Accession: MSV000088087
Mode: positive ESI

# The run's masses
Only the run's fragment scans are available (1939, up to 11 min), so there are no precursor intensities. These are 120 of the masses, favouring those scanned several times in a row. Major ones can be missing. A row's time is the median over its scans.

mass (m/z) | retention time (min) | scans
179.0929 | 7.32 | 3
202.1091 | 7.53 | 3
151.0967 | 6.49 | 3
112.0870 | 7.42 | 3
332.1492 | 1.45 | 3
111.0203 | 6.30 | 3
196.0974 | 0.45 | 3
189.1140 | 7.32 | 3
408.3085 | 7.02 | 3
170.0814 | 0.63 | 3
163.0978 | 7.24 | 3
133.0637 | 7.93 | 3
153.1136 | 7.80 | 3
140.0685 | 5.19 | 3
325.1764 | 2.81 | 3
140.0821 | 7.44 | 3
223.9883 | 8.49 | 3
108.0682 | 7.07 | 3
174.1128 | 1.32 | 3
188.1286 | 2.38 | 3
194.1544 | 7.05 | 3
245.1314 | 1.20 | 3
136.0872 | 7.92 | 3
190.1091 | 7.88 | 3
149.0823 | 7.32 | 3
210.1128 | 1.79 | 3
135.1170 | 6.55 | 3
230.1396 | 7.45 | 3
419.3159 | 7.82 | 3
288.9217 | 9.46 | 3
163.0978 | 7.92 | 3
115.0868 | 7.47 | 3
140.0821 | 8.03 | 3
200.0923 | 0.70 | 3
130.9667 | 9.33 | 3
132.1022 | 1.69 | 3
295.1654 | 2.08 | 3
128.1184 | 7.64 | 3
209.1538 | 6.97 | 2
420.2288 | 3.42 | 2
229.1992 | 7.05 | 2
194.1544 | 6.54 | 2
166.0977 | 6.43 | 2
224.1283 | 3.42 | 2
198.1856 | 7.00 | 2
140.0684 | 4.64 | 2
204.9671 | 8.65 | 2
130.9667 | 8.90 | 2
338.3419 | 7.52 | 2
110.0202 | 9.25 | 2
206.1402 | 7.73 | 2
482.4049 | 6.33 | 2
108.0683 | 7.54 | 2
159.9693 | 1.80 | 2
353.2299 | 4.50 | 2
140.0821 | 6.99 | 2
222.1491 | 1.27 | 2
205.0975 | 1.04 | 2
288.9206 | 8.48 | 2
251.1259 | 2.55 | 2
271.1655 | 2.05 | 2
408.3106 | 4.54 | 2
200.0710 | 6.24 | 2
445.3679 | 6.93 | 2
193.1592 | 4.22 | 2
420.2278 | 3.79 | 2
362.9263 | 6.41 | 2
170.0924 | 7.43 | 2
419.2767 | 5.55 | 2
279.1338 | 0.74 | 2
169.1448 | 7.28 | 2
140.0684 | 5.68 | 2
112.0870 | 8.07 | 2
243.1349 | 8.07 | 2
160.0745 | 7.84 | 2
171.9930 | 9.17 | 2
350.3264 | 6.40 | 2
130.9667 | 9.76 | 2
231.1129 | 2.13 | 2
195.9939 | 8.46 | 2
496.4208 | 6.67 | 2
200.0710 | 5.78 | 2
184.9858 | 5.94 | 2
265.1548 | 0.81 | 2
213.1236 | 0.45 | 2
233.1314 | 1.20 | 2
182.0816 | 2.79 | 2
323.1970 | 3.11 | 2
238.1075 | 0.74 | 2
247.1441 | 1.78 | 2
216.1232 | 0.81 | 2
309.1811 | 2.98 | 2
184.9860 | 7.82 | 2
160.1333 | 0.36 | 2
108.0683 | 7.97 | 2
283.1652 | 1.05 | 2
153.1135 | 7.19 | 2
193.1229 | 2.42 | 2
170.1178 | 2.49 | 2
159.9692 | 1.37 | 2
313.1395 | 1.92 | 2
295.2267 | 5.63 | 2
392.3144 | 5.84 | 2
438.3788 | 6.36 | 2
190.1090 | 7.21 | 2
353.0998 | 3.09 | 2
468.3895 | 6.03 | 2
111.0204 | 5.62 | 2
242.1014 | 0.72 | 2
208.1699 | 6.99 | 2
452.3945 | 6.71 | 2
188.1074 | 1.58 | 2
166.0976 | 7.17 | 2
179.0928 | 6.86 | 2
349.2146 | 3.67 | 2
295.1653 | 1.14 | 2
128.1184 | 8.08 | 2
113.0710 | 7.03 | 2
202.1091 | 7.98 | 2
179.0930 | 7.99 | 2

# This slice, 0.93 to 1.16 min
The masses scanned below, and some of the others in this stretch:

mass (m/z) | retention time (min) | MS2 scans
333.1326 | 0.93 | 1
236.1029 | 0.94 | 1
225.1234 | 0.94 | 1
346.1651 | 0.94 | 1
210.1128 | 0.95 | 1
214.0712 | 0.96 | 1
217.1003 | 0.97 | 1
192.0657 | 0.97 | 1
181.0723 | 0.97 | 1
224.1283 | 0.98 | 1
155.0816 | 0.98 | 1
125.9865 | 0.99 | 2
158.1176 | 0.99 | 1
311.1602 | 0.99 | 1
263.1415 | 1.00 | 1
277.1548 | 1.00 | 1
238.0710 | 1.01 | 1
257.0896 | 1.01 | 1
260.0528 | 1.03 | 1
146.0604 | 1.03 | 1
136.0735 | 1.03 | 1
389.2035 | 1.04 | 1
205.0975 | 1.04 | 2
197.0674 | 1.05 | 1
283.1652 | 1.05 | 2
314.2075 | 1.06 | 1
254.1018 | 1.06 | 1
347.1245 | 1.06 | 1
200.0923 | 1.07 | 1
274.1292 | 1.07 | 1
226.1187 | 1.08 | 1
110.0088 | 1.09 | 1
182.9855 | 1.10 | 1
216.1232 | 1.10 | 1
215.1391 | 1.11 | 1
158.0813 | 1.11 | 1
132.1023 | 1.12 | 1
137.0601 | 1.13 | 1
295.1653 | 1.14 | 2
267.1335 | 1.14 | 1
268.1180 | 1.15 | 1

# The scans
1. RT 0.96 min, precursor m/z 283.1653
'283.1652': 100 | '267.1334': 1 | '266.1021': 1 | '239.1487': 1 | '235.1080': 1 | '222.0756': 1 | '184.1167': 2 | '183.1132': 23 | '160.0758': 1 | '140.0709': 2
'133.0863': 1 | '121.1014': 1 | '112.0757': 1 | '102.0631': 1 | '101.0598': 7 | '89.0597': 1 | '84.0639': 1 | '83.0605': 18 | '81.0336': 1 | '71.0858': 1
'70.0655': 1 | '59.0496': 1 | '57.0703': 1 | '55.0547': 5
Best ion formula, uncertain: C14H23N2O4+.
Fragment ions:
m/z 55.0547 C4H7+
m/z 83.0605 C4H7N2+
m/z 101.0598 C5H9O2+ loss of C9H14N2O2
m/z 140.0709 C7H10NO2+ loss of C7H13NO2
m/z 183.1132 C9H15N2O2+ loss of C5H8O2
m/z 283.1652 precursor
Structure candidates for C14H23N2O4 [M]+, most likely first:
Cc1n(CCCCC(=O)O)cc[n+]1CCCCC(=O)O (in silico) (16%)
other (84%)

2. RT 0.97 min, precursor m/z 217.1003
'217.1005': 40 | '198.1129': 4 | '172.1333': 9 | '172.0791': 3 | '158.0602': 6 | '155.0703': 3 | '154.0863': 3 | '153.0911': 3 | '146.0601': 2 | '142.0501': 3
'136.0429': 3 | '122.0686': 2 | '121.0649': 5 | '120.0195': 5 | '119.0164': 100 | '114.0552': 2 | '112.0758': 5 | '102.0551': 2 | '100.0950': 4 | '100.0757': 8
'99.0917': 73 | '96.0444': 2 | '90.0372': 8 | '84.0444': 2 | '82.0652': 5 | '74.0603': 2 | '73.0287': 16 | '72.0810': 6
Best ion formula, uncertain: C9H17N2O2S+. This scan alone may not settle the call.
Fragment ions:
m/z 72.0810 C4H10N+ loss of C5H7NO2S
m/z 73.0287 C3H5O2+ loss of C6H12N2S
m/z 82.0652 C5H8N+ loss of C4H9NO2S
m/z 90.0372 C3H8NS+ loss of C6H9NO2
m/z 99.0917 C5H11N2+ loss of C4H6O2S
m/z 100.0757 C5H10NO+ loss of C4H7NOS
m/z 112.0758 C6H10NO+ loss of C3H7NOS
m/z 119.0164 C4H7O2S+ loss of C5H10N2
m/z 121.0649 C8H9O+
m/z 217.1005 precursor

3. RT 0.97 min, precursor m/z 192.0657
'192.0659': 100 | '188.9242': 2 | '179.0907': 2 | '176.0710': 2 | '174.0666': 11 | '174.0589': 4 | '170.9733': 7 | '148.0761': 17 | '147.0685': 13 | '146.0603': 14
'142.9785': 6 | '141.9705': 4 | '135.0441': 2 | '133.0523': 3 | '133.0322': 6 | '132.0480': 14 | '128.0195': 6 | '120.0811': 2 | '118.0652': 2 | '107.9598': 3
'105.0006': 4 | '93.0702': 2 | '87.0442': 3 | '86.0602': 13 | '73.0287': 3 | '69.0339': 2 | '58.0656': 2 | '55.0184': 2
The ion is C10H10NO3+. Possibly formed in the source.

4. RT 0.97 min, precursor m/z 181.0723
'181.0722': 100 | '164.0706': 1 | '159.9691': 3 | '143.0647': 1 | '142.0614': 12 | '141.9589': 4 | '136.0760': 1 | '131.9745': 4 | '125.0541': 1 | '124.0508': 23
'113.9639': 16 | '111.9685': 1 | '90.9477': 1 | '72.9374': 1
[M+H]+ of C7H8N4O2, probably Theophylline, Cn1c(=O)c2[nH]cnc2n(C)c1=O. Likely class: Imidazopyrimidines.
Fragment ions:
m/z 124.0508 C5H6N3O+ loss of C2H3NO
m/z 142.0614 C5H8N3O2+ loss of C2HN
m/z 181.0722 precursor
Structure candidates for C7H8N4O2 [M+H]+, most likely first:
Theophylline, Cn1c(=O)c2[nH]cnc2n(C)c1=O (85%)
Paraxanthine, Cn1c(O)nc2ncn(C)c2c1=O (7%)
other (8%)

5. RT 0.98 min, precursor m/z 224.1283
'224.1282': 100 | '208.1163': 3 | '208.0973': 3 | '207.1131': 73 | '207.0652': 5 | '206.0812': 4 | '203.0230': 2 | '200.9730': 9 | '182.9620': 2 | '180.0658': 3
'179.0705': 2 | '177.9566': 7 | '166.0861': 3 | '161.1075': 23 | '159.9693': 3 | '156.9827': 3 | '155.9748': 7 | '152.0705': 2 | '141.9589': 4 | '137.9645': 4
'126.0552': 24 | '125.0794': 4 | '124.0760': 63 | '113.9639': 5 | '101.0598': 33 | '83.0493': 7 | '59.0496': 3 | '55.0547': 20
The ion is C12H18NO3+.
Fragment ions:
m/z 55.0547 C4H7+ loss of C8H11NO3
m/z 59.0496 C3H7O+ loss of C9H11NO2
m/z 83.0493 C5H7O+ loss of C7H11NO2
m/z 101.0598 C5H9O2+ loss of C7H9NO
m/z 124.0760 C7H10NO+ loss of C5H8O2
m/z 126.0552 C6H8NO2+ loss of C6H10O
m/z 166.0861 C9H12NO2+ loss of C3H6O
m/z 180.0658 C9H10NO3+ loss of C3H8
m/z 224.1282 precursor

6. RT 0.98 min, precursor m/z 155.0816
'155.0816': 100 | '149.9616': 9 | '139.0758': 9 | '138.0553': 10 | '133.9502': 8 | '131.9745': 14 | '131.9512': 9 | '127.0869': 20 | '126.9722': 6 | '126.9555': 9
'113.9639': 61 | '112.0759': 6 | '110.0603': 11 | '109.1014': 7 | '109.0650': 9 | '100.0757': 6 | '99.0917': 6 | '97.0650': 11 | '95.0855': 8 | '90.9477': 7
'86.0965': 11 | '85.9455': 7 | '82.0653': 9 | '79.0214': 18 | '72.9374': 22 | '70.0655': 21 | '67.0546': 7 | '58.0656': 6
Likely formula C7H10N2O2 ([M+H]+, ion C7H11N2O2+).

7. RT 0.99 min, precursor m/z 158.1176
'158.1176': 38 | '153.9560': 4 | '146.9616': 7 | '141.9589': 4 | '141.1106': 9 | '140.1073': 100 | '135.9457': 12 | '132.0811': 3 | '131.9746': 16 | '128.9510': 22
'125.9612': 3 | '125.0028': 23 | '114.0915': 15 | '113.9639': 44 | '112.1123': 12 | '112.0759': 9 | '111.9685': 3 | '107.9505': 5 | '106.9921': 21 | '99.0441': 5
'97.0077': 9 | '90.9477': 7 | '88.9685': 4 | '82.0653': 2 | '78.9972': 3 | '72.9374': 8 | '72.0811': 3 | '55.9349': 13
The ion is C8H16NO2+.

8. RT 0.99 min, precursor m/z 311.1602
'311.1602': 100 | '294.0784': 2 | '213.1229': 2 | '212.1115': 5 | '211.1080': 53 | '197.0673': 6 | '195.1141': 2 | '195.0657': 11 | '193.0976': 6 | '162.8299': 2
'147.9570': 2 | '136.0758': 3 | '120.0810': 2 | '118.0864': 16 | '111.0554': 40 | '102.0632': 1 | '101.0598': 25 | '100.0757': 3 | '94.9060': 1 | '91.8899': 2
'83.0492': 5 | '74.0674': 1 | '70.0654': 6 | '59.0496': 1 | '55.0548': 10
Candidate ion formulas, none certain: C15H23N2O5+ 0.52. If right, neutral C15H22N2O5, [M+H]+. Under C15H23N2O5+: assigned product ions: 211.1080 C10H15N2O3+, 195.0657 C10H11O4+, 193.0976 C10H13N2O2+, 136.0758 C8H10NO+, 118.0864 C5H12NO2+, 111.0554 C5H7N2O+, 101.0598 C5H9O2+, 100.0757 C5H10NO+, 83.0492 C5H7O+, 70.0654 C4H8N+, 55.0548 C4H7+. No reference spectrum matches.

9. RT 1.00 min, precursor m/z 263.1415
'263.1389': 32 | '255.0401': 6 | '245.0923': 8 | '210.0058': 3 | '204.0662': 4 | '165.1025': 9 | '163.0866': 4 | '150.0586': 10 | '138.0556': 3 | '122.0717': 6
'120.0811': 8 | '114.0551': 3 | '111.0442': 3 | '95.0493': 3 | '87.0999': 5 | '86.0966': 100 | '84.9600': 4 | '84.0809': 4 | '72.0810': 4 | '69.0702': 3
Best ion formula, uncertain: C11H23N2O3S+. This scan alone may not settle the call.
Fragment ions:
m/z 86.0966 C5H12N+ loss of C6H11NO3S
m/z 120.0811 C8H10N+
m/z 150.0586 C5H12NO2S+ loss of C6H11NO
m/z 163.0866 C9H11N2O+
m/z 165.1025 C9H13N2O+
Structure candidates for C11H22N2O3S [M+H]+, most likely first:
Leu-met, CSCCC(NC(=O)C(N)CC(C)C)C(=O)O (23%)
H-Ile-Met-OH, CCC(C)C(N)C(=O)NC(CCSC)C(=O)O (4%)
other (73%)

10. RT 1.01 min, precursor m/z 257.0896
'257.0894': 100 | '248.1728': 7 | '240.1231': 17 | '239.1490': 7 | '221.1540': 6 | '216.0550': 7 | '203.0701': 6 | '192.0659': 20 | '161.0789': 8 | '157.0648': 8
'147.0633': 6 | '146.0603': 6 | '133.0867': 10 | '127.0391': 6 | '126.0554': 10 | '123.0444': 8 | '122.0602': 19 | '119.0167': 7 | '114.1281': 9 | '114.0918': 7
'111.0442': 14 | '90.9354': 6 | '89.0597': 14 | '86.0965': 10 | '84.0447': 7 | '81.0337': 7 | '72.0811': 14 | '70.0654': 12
Best ion formula, uncertain: C9H18KN2O4+. This ion alone may not settle the call.
Fragment ions:
m/z 70.0654 C4H8N+ loss of C5H10KNO4
m/z 72.0811 C4H10N+ loss of C5H8KNO4
m/z 81.0337 C5H5O+
m/z 84.0447 C4H6NO+ loss of C5H12KNO3
m/z 86.0965 C5H12N+ loss of C4H6KNO4
m/z 89.0597 C4H9O2+ loss of C5H9KN2O2
m/z 111.0442 C6H7O2+
m/z 114.0918 C6H12NO+ loss of C3H6KNO3
m/z 114.1281 C7H16N+ loss of C2H2KNO4
m/z 122.0602 C7H8NO+
m/z 123.0444 C7H7O2+
m/z 126.0554 C6H8NO2+
m/z 127.0391 C6H7O3+
m/z 133.0867 C6H13O3+ loss of C3H5KN2O
m/z 146.0603 C9H8NO+
m/z 257.0894 precursor

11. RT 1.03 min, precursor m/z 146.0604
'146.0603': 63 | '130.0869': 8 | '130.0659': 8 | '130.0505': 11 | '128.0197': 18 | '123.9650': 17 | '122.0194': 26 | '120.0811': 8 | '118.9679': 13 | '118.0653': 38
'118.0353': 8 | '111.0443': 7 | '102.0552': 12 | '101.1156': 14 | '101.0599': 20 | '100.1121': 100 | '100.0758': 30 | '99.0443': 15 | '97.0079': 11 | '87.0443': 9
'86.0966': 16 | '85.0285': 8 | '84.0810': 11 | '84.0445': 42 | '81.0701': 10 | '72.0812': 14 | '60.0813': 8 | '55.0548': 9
The ion is C9H8NO+. Some main peaks are unassigned, so the spectrum may be mixed.

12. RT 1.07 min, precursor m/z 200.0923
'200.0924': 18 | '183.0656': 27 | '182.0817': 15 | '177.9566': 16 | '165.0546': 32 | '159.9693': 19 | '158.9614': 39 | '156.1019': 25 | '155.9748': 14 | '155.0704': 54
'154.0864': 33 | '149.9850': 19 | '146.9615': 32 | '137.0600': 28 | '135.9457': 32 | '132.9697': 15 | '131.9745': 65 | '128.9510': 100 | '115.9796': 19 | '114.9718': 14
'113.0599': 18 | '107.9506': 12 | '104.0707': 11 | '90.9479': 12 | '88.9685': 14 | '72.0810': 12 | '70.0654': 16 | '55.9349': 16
Best ion formula, uncertain: C9H14NO4+. Some main peaks are unassigned, so the spectrum may be mixed.

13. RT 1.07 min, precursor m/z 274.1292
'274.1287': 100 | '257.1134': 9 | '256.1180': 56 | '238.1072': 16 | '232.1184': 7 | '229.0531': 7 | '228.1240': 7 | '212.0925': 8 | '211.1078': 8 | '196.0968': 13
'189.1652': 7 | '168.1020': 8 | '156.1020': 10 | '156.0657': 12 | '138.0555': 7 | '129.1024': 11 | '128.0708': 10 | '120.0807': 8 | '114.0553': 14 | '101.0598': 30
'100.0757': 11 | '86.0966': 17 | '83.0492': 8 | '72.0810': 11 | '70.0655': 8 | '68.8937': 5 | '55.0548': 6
The ion is C12H20NO6+.
Fragment ions:
m/z 55.0548 C4H7+
m/z 70.0655 C4H8N+
m/z 72.0810 C4H10N+
m/z 83.0492 C5H7O+ loss of C7H13NO5
m/z 86.0966 C5H12N+ loss of C7H8O6
m/z 100.0757 C5H10NO+ loss of C7H10O5
m/z 101.0598 C5H9O2+ loss of C7H11NO4
m/z 114.0553 C5H8NO2+ loss of C7H12O4
m/z 120.0807 C8H10N+ loss of C4H10O6
m/z 128.0708 C6H10NO2+ loss of C6H10O4
m/z 138.0555 C7H8NO2+ loss of C5H12O4
m/z 156.0657 C7H10NO3+ loss of C5H10O3
m/z 156.1020 C8H14NO2+ loss of C4H6O4
m/z 168.1020 C9H14NO2+ loss of C3H6O4
m/z 196.0968 C10H14NO3+ loss of C2H6O3
m/z 212.0925 C10H14NO4+ loss of C2H6O2
m/z 228.1240 C11H18NO4+ loss of CH2O2
m/z 232.1184 C10H18NO5+ loss of C2H2O
m/z 238.1072 C12H16NO4+ loss of 2 H2O
m/z 256.1180 C12H18NO5+ loss of H2O
m/z 274.1287 precursor

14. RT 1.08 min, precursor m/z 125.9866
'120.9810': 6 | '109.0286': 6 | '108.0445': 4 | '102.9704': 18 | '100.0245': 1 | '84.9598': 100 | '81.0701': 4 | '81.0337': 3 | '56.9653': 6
Reads as calcium adduct ion (CaC3H4NO2+).

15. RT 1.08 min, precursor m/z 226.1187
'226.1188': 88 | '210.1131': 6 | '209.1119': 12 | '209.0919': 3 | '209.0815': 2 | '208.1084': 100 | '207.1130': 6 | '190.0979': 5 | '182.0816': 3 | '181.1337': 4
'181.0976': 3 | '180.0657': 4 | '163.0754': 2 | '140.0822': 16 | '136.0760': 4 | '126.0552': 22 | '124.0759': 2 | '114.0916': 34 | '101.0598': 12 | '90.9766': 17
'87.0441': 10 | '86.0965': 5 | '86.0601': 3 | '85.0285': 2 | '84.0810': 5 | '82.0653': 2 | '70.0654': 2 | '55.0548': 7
Likely formula C10H15N3O3 ([M+H]+, ion C10H16N3O3+).
Fragment ions:
m/z 55.0548 C4H7+ loss of C6H9N3O3
m/z 84.0810 C5H10N+ loss of C5H6N2O3
m/z 86.0965 C5H12N+ loss of C5H4N2O3
m/z 87.0441 C4H7O2+ loss of C6H9N3O
m/z 101.0598 C5H9O2+ loss of C5H7N3O
m/z 114.0916 C6H12NO+ loss of C4H4N2O2
m/z 126.0552 C6H8NO2+ loss of C4H8N2O
m/z 136.0760 C8H10NO+ loss of C2H6N2O2
m/z 140.0822 C6H10N3O+ loss of C4H6O2
m/z 180.0657 C9H10NO3+ loss of CH6N2
m/z 190.0979 C10H12N3O+ loss of 2 H2O
m/z 208.1084 C10H14N3O2+ loss of H2O
m/z 226.1188 precursor

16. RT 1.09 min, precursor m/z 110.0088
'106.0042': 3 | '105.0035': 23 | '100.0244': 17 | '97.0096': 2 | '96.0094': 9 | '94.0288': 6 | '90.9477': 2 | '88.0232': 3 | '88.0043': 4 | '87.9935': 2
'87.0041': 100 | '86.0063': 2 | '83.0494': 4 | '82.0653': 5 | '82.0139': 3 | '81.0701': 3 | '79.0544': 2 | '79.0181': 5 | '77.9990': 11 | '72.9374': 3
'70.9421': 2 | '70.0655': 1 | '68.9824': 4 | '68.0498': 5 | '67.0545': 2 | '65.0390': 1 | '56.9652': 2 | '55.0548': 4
Reads as magnesium adduct ion (MgC3H4NO2+).

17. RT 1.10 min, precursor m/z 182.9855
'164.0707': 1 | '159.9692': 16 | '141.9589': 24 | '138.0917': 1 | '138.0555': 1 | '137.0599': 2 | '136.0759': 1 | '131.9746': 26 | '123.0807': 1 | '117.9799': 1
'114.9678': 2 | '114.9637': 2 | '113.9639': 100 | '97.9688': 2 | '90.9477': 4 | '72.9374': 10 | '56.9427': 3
Reads as inorganic or metal-containing ion.

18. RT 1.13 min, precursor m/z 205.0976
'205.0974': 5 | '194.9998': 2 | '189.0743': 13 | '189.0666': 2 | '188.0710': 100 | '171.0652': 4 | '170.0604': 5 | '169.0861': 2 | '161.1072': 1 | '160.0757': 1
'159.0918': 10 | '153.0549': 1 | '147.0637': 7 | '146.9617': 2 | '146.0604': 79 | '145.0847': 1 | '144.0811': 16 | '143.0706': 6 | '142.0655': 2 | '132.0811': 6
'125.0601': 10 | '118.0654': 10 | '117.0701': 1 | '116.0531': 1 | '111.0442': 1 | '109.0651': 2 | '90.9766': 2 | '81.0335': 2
[M+H]+ of Tryptophan (C11H12N2O2); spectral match. NC(Cc1c[nH]c2ccccc12)C(=O)O Could also be O=C(O)CNCc1c[nH]c2ccccc12. (Organoheterocyclic compounds / Indoles and derivatives).
Fragment ions:
m/z 118.0654 C8H8N+ loss of C3H5NO2
m/z 132.0811 C9H10N+ loss of C2H3NO2
m/z 142.0655 C10H8N+ loss of CH5NO2
m/z 144.0811 C10H10N+ loss of CH3NO2
m/z 146.0604 C9H8NO+ loss of C2H5NO
m/z 159.0918 C10H11N2+ loss of CH2O2
m/z 160.0757 C10H10NO+ loss of CH3NO
m/z 170.0604 C11H8NO+ loss of H2O + NH3
m/z 188.0710 C11H10NO2+ loss of NH3
m/z 205.0974 precursor

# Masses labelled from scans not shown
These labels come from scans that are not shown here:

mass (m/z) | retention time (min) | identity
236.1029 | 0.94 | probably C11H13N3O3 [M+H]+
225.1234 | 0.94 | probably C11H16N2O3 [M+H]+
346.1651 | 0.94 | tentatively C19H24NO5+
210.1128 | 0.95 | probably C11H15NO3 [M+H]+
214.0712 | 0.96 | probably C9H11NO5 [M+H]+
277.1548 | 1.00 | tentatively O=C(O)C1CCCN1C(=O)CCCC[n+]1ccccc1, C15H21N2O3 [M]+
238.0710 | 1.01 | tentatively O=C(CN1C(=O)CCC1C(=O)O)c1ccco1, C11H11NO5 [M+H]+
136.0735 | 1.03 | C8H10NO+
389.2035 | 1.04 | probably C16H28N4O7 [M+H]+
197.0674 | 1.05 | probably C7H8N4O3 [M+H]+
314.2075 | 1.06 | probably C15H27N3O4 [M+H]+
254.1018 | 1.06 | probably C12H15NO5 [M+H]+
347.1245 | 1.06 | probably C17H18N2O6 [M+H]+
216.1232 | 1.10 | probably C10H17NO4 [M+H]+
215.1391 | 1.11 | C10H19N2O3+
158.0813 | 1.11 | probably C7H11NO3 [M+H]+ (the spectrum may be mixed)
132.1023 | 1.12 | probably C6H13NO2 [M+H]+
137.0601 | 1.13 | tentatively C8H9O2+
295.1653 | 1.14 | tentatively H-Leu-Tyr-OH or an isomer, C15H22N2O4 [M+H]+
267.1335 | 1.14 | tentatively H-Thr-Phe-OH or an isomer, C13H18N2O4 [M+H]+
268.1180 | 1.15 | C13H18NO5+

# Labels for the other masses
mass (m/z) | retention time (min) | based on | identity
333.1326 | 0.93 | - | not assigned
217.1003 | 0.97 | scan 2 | tentatively C9H17N2O2S+
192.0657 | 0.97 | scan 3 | probably C10H10NO3+
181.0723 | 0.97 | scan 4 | likely Theophylline, C7H8N4O2 [M+H]+
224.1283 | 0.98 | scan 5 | C12H18NO3+
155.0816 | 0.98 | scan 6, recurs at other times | probably C7H10N2O2 [M+H]+ (perhaps background, or a peak's tail)
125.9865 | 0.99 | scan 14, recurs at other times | probably a calcium adduct ion (perhaps background, or a peak's tail)
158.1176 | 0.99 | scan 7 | probably C8H16NO2+
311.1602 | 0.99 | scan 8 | not assigned
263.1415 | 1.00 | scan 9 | tentatively C11H23N2O3S+
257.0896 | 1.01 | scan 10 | tentatively C9H18KN2O4+
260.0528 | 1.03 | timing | probably [M+Na]+ of the molecule that gives 238.0710 (tentatively O=C(CN1C(=O)CCC1C(=O)O)c1ccco1)
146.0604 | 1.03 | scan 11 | probably C9H8NO+ (the spectrum may be mixed)
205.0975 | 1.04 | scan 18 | putatively Tryptophan or an isomer, C11H12N2O2 [M+H]+
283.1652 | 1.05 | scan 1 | tentatively C14H23N2O4+
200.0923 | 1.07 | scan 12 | tentatively C9H14NO4+ (the spectrum may be mixed)
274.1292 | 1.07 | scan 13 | C12H20NO6+
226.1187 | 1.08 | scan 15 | probably C10H15N3O3 [M+H]+
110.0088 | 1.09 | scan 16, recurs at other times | probably a magnesium adduct ion (perhaps background, or a peak's tail)
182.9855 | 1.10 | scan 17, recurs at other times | probably an inorganic or metal-containing ion (perhaps background, or a peak's tail)

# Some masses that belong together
- At 1.01 min, 2 masses probably come from one molecule, tentatively O=C(CN1C(=O)CCC1C(=O)O)c1ccco1 (C11H11NO5): 238.0710 [M+H]+ and 260.0528 [M+Na]+.